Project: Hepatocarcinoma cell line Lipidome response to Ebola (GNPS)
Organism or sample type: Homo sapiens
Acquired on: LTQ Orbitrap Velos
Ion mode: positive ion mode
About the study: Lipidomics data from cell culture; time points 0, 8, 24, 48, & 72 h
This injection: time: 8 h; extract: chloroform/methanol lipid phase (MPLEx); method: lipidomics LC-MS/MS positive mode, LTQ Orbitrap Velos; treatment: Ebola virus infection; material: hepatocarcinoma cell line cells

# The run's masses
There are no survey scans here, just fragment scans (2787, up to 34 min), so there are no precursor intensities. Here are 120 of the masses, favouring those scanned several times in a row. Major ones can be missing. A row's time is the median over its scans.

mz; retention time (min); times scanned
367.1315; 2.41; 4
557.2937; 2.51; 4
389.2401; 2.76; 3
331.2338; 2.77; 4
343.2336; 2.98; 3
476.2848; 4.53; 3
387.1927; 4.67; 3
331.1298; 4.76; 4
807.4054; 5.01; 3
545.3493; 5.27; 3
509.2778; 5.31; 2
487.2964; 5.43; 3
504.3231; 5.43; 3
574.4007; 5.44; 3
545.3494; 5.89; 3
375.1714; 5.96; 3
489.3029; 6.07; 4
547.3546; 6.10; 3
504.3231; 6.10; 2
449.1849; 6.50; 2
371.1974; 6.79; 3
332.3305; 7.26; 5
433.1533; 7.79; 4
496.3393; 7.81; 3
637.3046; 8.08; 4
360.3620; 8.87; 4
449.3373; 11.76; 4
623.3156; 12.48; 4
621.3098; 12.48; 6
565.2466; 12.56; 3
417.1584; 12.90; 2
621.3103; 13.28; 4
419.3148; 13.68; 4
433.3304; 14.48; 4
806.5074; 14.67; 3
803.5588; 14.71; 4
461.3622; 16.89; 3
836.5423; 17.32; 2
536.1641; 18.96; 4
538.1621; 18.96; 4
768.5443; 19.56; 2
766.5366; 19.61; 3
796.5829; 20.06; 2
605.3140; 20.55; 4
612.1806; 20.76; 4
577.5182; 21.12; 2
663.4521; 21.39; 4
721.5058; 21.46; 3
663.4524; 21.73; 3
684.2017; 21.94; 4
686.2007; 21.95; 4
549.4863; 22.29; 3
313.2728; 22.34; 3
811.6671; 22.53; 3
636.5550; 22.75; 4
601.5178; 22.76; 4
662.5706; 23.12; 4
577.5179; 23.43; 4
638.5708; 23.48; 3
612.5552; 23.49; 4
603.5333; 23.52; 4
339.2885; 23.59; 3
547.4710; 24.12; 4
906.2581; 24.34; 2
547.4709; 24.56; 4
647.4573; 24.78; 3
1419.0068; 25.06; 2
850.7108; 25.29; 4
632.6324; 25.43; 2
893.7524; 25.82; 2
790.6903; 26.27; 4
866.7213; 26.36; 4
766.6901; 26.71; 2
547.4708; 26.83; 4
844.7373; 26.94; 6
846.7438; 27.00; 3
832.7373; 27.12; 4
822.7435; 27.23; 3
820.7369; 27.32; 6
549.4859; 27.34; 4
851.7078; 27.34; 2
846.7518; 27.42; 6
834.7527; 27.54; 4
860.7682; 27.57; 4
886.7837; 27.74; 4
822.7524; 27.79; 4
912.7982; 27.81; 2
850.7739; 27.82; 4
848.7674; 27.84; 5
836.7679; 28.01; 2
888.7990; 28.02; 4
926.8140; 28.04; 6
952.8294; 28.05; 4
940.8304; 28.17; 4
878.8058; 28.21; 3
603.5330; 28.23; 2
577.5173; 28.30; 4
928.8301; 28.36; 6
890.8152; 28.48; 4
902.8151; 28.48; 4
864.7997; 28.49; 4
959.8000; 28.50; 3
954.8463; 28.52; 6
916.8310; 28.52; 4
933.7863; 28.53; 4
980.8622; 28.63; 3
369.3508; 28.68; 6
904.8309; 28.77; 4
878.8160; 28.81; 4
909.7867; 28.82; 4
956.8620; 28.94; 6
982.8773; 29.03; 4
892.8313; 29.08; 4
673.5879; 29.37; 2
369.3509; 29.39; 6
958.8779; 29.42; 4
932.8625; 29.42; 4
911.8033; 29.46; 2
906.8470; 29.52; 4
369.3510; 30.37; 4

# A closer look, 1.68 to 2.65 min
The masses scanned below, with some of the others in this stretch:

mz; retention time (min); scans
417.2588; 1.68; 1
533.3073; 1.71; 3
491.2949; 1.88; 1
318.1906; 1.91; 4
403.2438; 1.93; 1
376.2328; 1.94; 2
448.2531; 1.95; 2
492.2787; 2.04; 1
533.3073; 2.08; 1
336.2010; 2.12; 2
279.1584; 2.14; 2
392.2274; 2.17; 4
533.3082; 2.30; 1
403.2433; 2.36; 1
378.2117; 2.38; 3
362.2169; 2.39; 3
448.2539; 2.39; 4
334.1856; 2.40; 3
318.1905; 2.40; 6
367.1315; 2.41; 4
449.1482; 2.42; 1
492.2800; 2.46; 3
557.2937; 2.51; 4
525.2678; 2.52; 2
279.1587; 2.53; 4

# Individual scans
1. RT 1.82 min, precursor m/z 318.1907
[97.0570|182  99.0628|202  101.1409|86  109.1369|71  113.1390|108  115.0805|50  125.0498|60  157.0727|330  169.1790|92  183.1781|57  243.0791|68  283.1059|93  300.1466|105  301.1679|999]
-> Tentative composition C15H28NO6+. This scan alone may not settle the call.

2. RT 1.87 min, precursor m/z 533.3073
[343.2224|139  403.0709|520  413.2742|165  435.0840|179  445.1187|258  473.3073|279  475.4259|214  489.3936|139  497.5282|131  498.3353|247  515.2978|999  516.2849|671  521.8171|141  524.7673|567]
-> Tentative composition C28H46NaO8+. This scan alone may not settle the call. Much of the strong signal is not assigned to this ion.

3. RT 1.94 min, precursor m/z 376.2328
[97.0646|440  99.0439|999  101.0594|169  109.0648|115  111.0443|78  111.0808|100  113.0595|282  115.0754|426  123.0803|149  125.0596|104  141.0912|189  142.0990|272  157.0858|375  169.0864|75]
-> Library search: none. Tentative formulas, best first: C18H34NO7+ 0.64. If C18H34NO7+: fragment formulas: 169.0864 C9H13O3+, 157.0858 C8H13O3+, 141.0912 C8H13O2+, 125.0596 C7H9O2+, 123.0803 C8H11O+, 115.0754 C6H11O2+, 113.0595 C6H9O2+, 111.0808 C7H11O+, 111.0443 C6H7O2+, 109.0648 C7H9O+, 101.0594 C5H9O2+, 99.0439 C5H7O2+, 97.0646 C6H9O+.

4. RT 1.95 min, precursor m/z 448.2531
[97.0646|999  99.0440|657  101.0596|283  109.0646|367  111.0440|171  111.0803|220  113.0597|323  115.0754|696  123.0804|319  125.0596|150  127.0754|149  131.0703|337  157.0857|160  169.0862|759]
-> Tentative composition C21H38NO9+.
Assigned peaks: 97.0646: C6H9O+ | 99.0440: C5H7O2+ | 101.0596: C5H9O2+ | 109.0646: C7H9O+ | 111.0440: C6H7O2+ | 111.0803: C7H11O+ | 113.0597: C6H9O2+ | 115.0754: C6H11O2+ | 123.0804: C8H11O+ | 125.0596: C7H9O2+ | 127.0754: C7H11O2+ | 131.0703: C6H11O3+ | 157.0857: C8H13O3+ | 169.0862: C9H13O3+

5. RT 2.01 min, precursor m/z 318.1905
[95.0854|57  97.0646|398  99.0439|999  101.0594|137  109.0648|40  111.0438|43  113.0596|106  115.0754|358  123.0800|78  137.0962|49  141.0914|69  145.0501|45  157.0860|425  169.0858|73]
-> Likely formula C15H24O6 ([M+NH4]+, ion C15H28NO6+).
Chance of each structure for C15H24O6 [M+NH4]+: 0.11 CC=COC1C(C2COC(C)(C)O2)OC2OC(C)(C)OC21 | 0.89 other
Assigned peaks: 95.0854: C7H11+ | 97.0646: C6H9O+ | 99.0439: C5H7O2+ | 101.0594: C5H9O2+ | 109.0648: C7H9O+ | 111.0438: C6H7O2+ | 113.0596: C6H9O2+ | 115.0754: C6H11O2+ | 123.0800: C8H11O+ | 137.0962: C9H13O+ | 141.0914: C8H13O2+ | 145.0501: C6H9O4+ | 157.0860: C8H13O3+ | 169.0858: C9H13O3+

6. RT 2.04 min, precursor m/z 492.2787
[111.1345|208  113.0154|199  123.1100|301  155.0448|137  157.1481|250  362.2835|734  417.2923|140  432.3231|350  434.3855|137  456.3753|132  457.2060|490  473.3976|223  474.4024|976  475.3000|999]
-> The ion is C23H42NO10+. This scan alone may not settle the call. Much of the strong signal is not assigned to this ion.

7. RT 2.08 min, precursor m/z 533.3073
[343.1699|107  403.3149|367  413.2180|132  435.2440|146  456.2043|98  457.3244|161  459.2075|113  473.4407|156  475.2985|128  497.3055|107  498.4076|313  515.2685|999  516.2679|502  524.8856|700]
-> Tentative composition C28H46NaO8+. This scan alone may not settle the call. Much of the strong signal is not assigned to this ion.

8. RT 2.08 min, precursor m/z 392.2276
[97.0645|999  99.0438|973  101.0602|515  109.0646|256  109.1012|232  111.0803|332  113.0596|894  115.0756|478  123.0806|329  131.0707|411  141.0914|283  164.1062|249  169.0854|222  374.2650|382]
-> Tentative composition C18H34NO8+.
Assigned peaks: 97.0645: C6H9O+ | 99.0438: C5H7O2+ | 101.0602: C5H9O2+ | 109.0646: C7H9O+ | 109.1012: C8H13+ | 111.0803: C7H11O+ | 113.0596: C6H9O2+ | 115.0756: C6H11O2+ | 123.0806: C8H11O+ | 131.0707: C6H11O3+ | 141.0914: C8H13O2+ | 164.1062: C10H14NO+ | 169.0854: C9H13O3+

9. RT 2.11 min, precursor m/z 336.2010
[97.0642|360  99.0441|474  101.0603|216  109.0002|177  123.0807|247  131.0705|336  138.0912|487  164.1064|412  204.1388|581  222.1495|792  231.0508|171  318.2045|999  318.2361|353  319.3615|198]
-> Tentative composition C15H30NO7+. Another ion of the same compound would help confirm this.
Assigned peaks: 97.0642: C6H9O+ | 99.0441: C5H7O2+ | 101.0603: C5H9O2+ | 123.0807: C8H11O+ | 131.0705: C6H11O3+ | 138.0912: C8H12NO+ | 164.1064: C10H14NO+ | 204.1388: C13H18NO+ | 222.1495: C13H20NO2+

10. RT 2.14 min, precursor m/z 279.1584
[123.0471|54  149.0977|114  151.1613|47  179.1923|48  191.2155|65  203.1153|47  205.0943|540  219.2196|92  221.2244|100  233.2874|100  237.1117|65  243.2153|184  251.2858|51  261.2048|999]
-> The ion is C16H23O4+. This scan alone may not settle the call. Much of the strong signal is not assigned to this ion.

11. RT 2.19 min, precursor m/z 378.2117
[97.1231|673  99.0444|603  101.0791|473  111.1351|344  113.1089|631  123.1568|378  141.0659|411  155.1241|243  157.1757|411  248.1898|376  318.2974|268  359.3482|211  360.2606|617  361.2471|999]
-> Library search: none. Formula: undetermined. Fragments with one fitting formula: 141.0659 C6H9N2O2+, 99.0444 C5H7O2+.

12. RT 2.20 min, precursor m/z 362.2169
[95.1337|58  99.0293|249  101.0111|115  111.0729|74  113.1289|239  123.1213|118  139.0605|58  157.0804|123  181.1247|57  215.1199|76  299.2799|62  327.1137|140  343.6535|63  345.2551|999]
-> The ion is C17H32NO7+. This scan alone may not settle the call. Much of the strong signal is not assigned to this ion.

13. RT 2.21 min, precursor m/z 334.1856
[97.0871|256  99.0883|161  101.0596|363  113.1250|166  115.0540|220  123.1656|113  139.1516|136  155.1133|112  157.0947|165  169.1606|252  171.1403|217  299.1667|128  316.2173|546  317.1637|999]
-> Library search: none. Formula: undetermined. Fragments with one fitting formula: 115.0540 C9H7+, 101.0596 C5H9O2+.

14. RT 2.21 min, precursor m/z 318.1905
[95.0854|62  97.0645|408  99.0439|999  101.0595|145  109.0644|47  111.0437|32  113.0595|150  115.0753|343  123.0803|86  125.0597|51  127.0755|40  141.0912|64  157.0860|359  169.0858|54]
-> Likely formula C15H24O6 ([M+NH4]+, ion C15H28NO6+).
Chance of each structure for C15H24O6 [M+NH4]+: 0.11 CC=COC1C(C2COC(C)(C)O2)OC2OC(C)(C)OC21 | 0.89 other
Assigned peaks: 95.0854: C7H11+ | 97.0645: C6H9O+ | 99.0439: C5H7O2+ | 101.0595: C5H9O2+ | 109.0644: C7H9O+ | 113.0595: C6H9O2+ | 115.0753: C6H11O2+ | 123.0803: C8H11O+ | 125.0597: C7H9O2+ | 141.0912: C8H13O2+ | 157.0860: C8H13O3+ | 169.0858: C9H13O3+

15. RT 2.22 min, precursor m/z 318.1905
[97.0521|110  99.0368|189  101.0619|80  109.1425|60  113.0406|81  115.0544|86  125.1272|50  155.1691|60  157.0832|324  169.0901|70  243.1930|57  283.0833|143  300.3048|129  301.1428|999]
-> The ion is C15H28NO6+. This scan alone may not settle the call. Much of the strong signal is not assigned to this ion.

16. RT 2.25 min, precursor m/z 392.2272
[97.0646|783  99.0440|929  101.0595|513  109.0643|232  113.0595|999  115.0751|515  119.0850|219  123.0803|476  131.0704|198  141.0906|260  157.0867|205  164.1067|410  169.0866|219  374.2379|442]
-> Tentative composition C18H34NO8+.
Assigned peaks: 97.0646: C6H9O+ | 99.0440: C5H7O2+ | 101.0595: C5H9O2+ | 109.0643: C7H9O+ | 113.0595: C6H9O2+ | 115.0751: C6H11O2+ | 119.0850: C9H11+ | 123.0803: C8H11O+ | 131.0704: C6H11O3+ | 141.0906: C8H13O2+ | 157.0867: C8H13O3+ | 164.1067: C10H14NO+ | 169.0866: C9H13O3+

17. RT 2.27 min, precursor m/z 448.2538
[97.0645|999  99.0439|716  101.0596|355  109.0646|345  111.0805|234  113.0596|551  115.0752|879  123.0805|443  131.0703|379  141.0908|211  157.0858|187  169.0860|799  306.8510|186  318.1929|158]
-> Tentative composition C21H38NO9+.
Assigned peaks: 97.0645: C6H9O+ | 99.0439: C5H7O2+ | 101.0596: C5H9O2+ | 109.0646: C7H9O+ | 111.0805: C7H11O+ | 113.0596: C6H9O2+ | 115.0752: C6H11O2+ | 123.0805: C8H11O+ | 131.0703: C6H11O3+ | 141.0908: C8H13O2+ | 157.0858: C8H13O3+ | 169.0860: C9H13O3+

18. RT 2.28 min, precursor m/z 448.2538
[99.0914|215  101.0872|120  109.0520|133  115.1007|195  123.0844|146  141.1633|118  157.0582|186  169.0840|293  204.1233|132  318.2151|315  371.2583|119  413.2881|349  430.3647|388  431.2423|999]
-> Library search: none. Formula: undetermined. Fragments with one fitting formula: 141.1633 C10H21+, 99.0914 C5H11N2+.

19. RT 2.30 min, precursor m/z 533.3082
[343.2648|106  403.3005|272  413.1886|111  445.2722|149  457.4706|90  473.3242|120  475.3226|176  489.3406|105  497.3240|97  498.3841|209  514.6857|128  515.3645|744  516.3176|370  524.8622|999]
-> Tentative composition C28H46NaO8+. This scan alone may not settle the call. Much of the strong signal is not assigned to this ion.

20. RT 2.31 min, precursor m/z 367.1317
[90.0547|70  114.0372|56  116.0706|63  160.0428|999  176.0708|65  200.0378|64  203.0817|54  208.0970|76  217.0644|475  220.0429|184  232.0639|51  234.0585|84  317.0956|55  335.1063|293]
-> Likely COC(=O)C(NC(=O)Cc1ccccc1)C1NC(C(=O)O)C(C)(C)S1 (C17H22N2O5S, [M+H]+). Class: Carboxylic acids and derivatives.
Chance of each structure for C17H22N2O5S [M+H]+: 0.72 COC(=O)C(NC(=O)Cc1ccccc1)C1NC(C(=O)O)C(C)(C)S1 | 0.28 other
Assigned peaks: 90.0547: C3H8NO2+ | 114.0372: C5H8NS+ | 116.0706: C5H10NO2+ | 160.0428: C6H10NO2S+ (piece *C1NC(C(=O)O)C(C)(C)S1) | 176.0708: C10H10NO2+ | 200.0378: C8H10NO3S+ | 203.0817: C11H11N2O2+ | 208.0970: C11H14NO3+ (piece *C(NC(=O)Cc1ccccc1)C(=O)OC) | 220.0429: C11H10NO2S+ | 232.0639: C9H14NO4S+ (piece *C(C(=O)OC)C1NC(C(=O)O)C(C)(C)S1) | 234.0585: C12H12NO2S+ | 317.0956: C16H17N2O3S+ | 335.1063: C16H19N2O4S+ (CH4O lost)

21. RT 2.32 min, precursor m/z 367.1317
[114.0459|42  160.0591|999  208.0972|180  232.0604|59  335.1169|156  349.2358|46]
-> The ion is C17H23N2O5S+. This scan alone may not settle the call.

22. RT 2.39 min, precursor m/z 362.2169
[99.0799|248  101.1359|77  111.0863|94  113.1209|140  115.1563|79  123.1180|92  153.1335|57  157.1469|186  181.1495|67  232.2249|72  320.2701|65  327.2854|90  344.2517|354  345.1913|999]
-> Likely formula C17H28O7 ([M+NH4]+, ion C17H32NO7+). This scan alone may not settle the call.
Assigned peaks: 99.0799: C6H11O+ | 345.1913: C17H29O7+ (NH3 lost)

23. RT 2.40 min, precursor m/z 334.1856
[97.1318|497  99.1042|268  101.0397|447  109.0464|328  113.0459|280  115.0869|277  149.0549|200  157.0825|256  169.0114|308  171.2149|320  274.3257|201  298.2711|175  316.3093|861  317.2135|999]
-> Tentative composition C15H28NO7+. This spectrum alone may not be enough to confirm it. Much of the strong signal is not assigned to this ion.

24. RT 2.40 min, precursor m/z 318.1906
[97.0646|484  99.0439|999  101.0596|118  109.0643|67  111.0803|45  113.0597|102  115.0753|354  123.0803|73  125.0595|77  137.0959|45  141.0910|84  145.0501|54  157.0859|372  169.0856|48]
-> Likely formula C15H24O6 ([M+NH4]+, ion C15H28NO6+).
Chance of each structure for C15H24O6 [M+NH4]+: 0.11 CC=COC1C(C2COC(C)(C)O2)OC2OC(C)(C)OC21 | 0.89 other
Assigned peaks: 97.0646: C6H9O+ | 99.0439: C5H7O2+ | 101.0596: C5H9O2+ | 109.0643: C7H9O+ | 111.0803: C7H11O+ | 113.0597: C6H9O2+ | 115.0753: C6H11O2+ | 123.0803: C8H11O+ | 125.0595: C7H9O2+ | 137.0959: C9H13O+ | 141.0910: C8H13O2+ | 145.0501: C6H9O4+ | 157.0859: C8H13O3+ | 169.0856: C9H13O3+

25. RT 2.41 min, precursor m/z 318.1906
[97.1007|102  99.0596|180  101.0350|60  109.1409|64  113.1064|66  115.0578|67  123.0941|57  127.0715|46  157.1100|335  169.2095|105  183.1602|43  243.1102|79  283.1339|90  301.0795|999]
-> The ion is C15H28NO6+. This scan alone may not settle the call. Much of the strong signal is not assigned to this ion.

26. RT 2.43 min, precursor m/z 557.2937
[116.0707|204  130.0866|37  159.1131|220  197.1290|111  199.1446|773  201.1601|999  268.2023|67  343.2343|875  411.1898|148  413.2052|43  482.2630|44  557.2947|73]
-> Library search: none. Tentative formulas, best first: C27H42N4NaO7+ 0.18. Fragments with one fitting formula: 159.1131 C7H15N2O2+, 116.0707 C5H10NO2+.

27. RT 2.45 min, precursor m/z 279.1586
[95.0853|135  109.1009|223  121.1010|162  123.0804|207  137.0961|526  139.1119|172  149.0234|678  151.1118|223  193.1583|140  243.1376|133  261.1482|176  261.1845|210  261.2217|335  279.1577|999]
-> Likely formula C16H22O4 ([M+H]+, ion C16H23O4+). Class: Benzene and substituted derivatives.
Chance of each structure for C16H22O4 [M+H]+: 0.26 Dibutyl phthalate, CCCCOC(=O)c1ccccc1C(=O)OCCCC | 0.09 MEHP, CCCCC(CC)COC(=O)c1ccccc1C(=O)O | 0.08 Diisobutyl phthalate, CC(C)COC(=O)c1ccccc1C(=O)OCC(C)C | 0.04 Octyl hydrogen phthalate, CCCCCCCCOC(=O)c1ccccc1C(=O)O | 0.53 other
Assigned peaks: 95.0853: C7H11+ | 109.1009: C8H13+ | 121.1010: C9H13+ | 123.0804: C8H11O+ | 137.0961: C9H13O+ | 139.1119: C9H15O+ | 149.0234: C8H5O3+ | 151.1118: C10H15O+ | 193.1583: C13H21O+ (C3H2O3 lost) | 243.1376: C16H19O2+ (2 H2O lost) | 261.1482: C16H21O3+ (H2O lost) | 279.1577: C16H23O4+ precursor

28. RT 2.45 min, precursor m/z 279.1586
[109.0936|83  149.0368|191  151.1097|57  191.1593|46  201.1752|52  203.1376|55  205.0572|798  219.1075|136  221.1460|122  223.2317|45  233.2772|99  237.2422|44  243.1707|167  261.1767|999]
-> The ion is C16H23O4+. This scan alone may not settle the call. Much of the strong signal is not assigned to this ion.

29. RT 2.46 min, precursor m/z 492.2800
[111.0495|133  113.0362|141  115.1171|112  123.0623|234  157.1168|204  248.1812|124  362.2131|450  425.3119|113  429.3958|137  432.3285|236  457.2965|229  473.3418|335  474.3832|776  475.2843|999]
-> The ion is C23H42NO10+. This scan alone may not settle the call. Much of the strong signal is not assigned to this ion.

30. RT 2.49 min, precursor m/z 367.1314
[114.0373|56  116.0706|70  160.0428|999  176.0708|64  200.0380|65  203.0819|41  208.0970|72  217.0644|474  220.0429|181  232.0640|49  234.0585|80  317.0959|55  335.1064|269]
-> Likely COC(=O)C(NC(=O)Cc1ccccc1)C1NC(C(=O)O)C(C)(C)S1 (C17H22N2O5S, [M+H]+). Class: Carboxylic acids and derivatives.
Chance of each structure for C17H22N2O5S [M+H]+: 0.72 COC(=O)C(NC(=O)Cc1ccccc1)C1NC(C(=O)O)C(C)(C)S1 | 0.28 other
Assigned peaks: 114.0373: C5H8NS+ | 116.0706: C5H10NO2+ | 160.0428: C6H10NO2S+ (piece *C1NC(C(=O)O)C(C)(C)S1) | 176.0708: C10H10NO2+ | 200.0380: C8H10NO3S+ | 203.0819: C11H11N2O2+ | 208.0970: C11H14NO3+ (piece *C(NC(=O)Cc1ccccc1)C(=O)OC) | 220.0429: C11H10NO2S+ | 232.0640: C9H14NO4S+ (piece *C(C(=O)OC)C1NC(C(=O)O)C(C)(C)S1) | 234.0585: C12H12NO2S+ | 317.0959: C16H17N2O3S+ | 335.1064: C16H19N2O4S+ (CH4O lost)

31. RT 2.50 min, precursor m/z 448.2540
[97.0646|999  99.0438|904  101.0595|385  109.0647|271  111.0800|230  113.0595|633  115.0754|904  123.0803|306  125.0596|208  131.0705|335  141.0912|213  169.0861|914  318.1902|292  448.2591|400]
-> Tentative composition C21H38NO9+.
Assigned peaks: 97.0646: C6H9O+ | 99.0438: C5H7O2+ | 101.0595: C5H9O2+ | 109.0647: C7H9O+ | 111.0800: C7H11O+ | 113.0595: C6H9O2+ | 115.0754: C6H11O2+ | 123.0803: C8H11O+ | 125.0596: C7H9O2+ | 131.0705: C6H11O3+ | 141.0912: C8H13O2+ | 169.0861: C9H13O3+ | 318.1902: C15H28NO6+ | 448.2591: C21H38NO9+ precursor

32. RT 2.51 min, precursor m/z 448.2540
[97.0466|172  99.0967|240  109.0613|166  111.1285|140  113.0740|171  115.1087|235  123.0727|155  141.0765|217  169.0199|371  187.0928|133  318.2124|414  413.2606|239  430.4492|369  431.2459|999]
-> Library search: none. Formula: undetermined.

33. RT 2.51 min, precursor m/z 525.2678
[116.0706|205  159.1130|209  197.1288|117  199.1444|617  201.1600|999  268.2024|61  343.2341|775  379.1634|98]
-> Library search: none. Formula: undetermined. Fragments with one fitting formula: 159.1130 C7H15N2O2+, 116.0706 C5H10NO2+.

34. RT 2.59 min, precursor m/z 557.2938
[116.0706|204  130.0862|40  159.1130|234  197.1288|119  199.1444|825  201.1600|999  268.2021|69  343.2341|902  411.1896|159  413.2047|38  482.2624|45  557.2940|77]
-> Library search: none. Tentative formulas, best first: C27H42N4NaO7+ 0.16. Fragments with one fitting formula: 159.1130 C7H15N2O2+, 116.0706 C5H10NO2+.

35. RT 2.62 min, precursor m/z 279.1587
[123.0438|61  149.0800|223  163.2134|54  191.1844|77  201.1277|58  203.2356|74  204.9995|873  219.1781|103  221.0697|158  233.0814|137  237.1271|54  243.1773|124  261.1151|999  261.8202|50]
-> The ion is C16H23O4+. This scan alone may not settle the call. Much of the strong signal is not assigned to this ion.

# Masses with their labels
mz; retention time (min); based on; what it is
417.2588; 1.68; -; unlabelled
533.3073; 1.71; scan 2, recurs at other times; tentatively C28H46NaO8+ (the spectrum may be mixed) (perhaps background, or a peak's tail)
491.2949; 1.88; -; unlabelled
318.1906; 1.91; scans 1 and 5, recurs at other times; probably C15H24O6 [M+NH4]+ (perhaps background, or a peak's tail)
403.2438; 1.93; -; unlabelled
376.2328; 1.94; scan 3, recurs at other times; unlabelled (perhaps background, or a peak's tail)
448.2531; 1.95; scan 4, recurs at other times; tentatively C21H38NO9+ (perhaps background, or a peak's tail)
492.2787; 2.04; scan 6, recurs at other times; probably C23H42NO10+ (the spectrum may be mixed) (perhaps background, or a peak's tail)
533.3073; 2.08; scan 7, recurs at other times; tentatively C28H46NaO8+ (the spectrum may be mixed) (perhaps background, or a peak's tail)
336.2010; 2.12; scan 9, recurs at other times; tentatively C15H30NO7+ (perhaps background, or a peak's tail)
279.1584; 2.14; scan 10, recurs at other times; probably C16H23O4+ (the spectrum may be mixed) (perhaps background, or a peak's tail)
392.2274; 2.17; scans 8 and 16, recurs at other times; tentatively C18H34NO8+ (perhaps background, or a peak's tail)
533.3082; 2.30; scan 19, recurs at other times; tentatively C28H46NaO8+ (the spectrum may be mixed) (perhaps background, or a peak's tail)
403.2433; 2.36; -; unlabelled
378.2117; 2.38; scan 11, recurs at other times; unlabelled (perhaps background, or a peak's tail)
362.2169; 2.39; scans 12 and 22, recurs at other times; probably C17H28O7 [M+NH4]+ (perhaps background, or a peak's tail)
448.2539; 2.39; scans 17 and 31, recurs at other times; tentatively C21H38NO9+ (perhaps background, or a peak's tail)
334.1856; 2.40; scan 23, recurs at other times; tentatively C15H28NO7+ (the spectrum may be mixed) (perhaps background, or a peak's tail)
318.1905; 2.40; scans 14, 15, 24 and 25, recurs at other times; probably C15H24O6 [M+NH4]+ (perhaps background, or a peak's tail)
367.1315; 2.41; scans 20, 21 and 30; likely COC(=O)C(NC(=O)Cc1ccccc1)C1NC(C(=O)O)C(C)(C)S1, C17H22N2O5S [M+H]+
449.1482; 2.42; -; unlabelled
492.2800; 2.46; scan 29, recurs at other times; probably C23H42NO10+ (the spectrum may be mixed) (perhaps background, or a peak's tail)
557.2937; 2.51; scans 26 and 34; unlabelled
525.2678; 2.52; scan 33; unlabelled
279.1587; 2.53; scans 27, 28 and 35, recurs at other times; probably C16H22O4 [M+H]+ (perhaps background, or a peak's tail)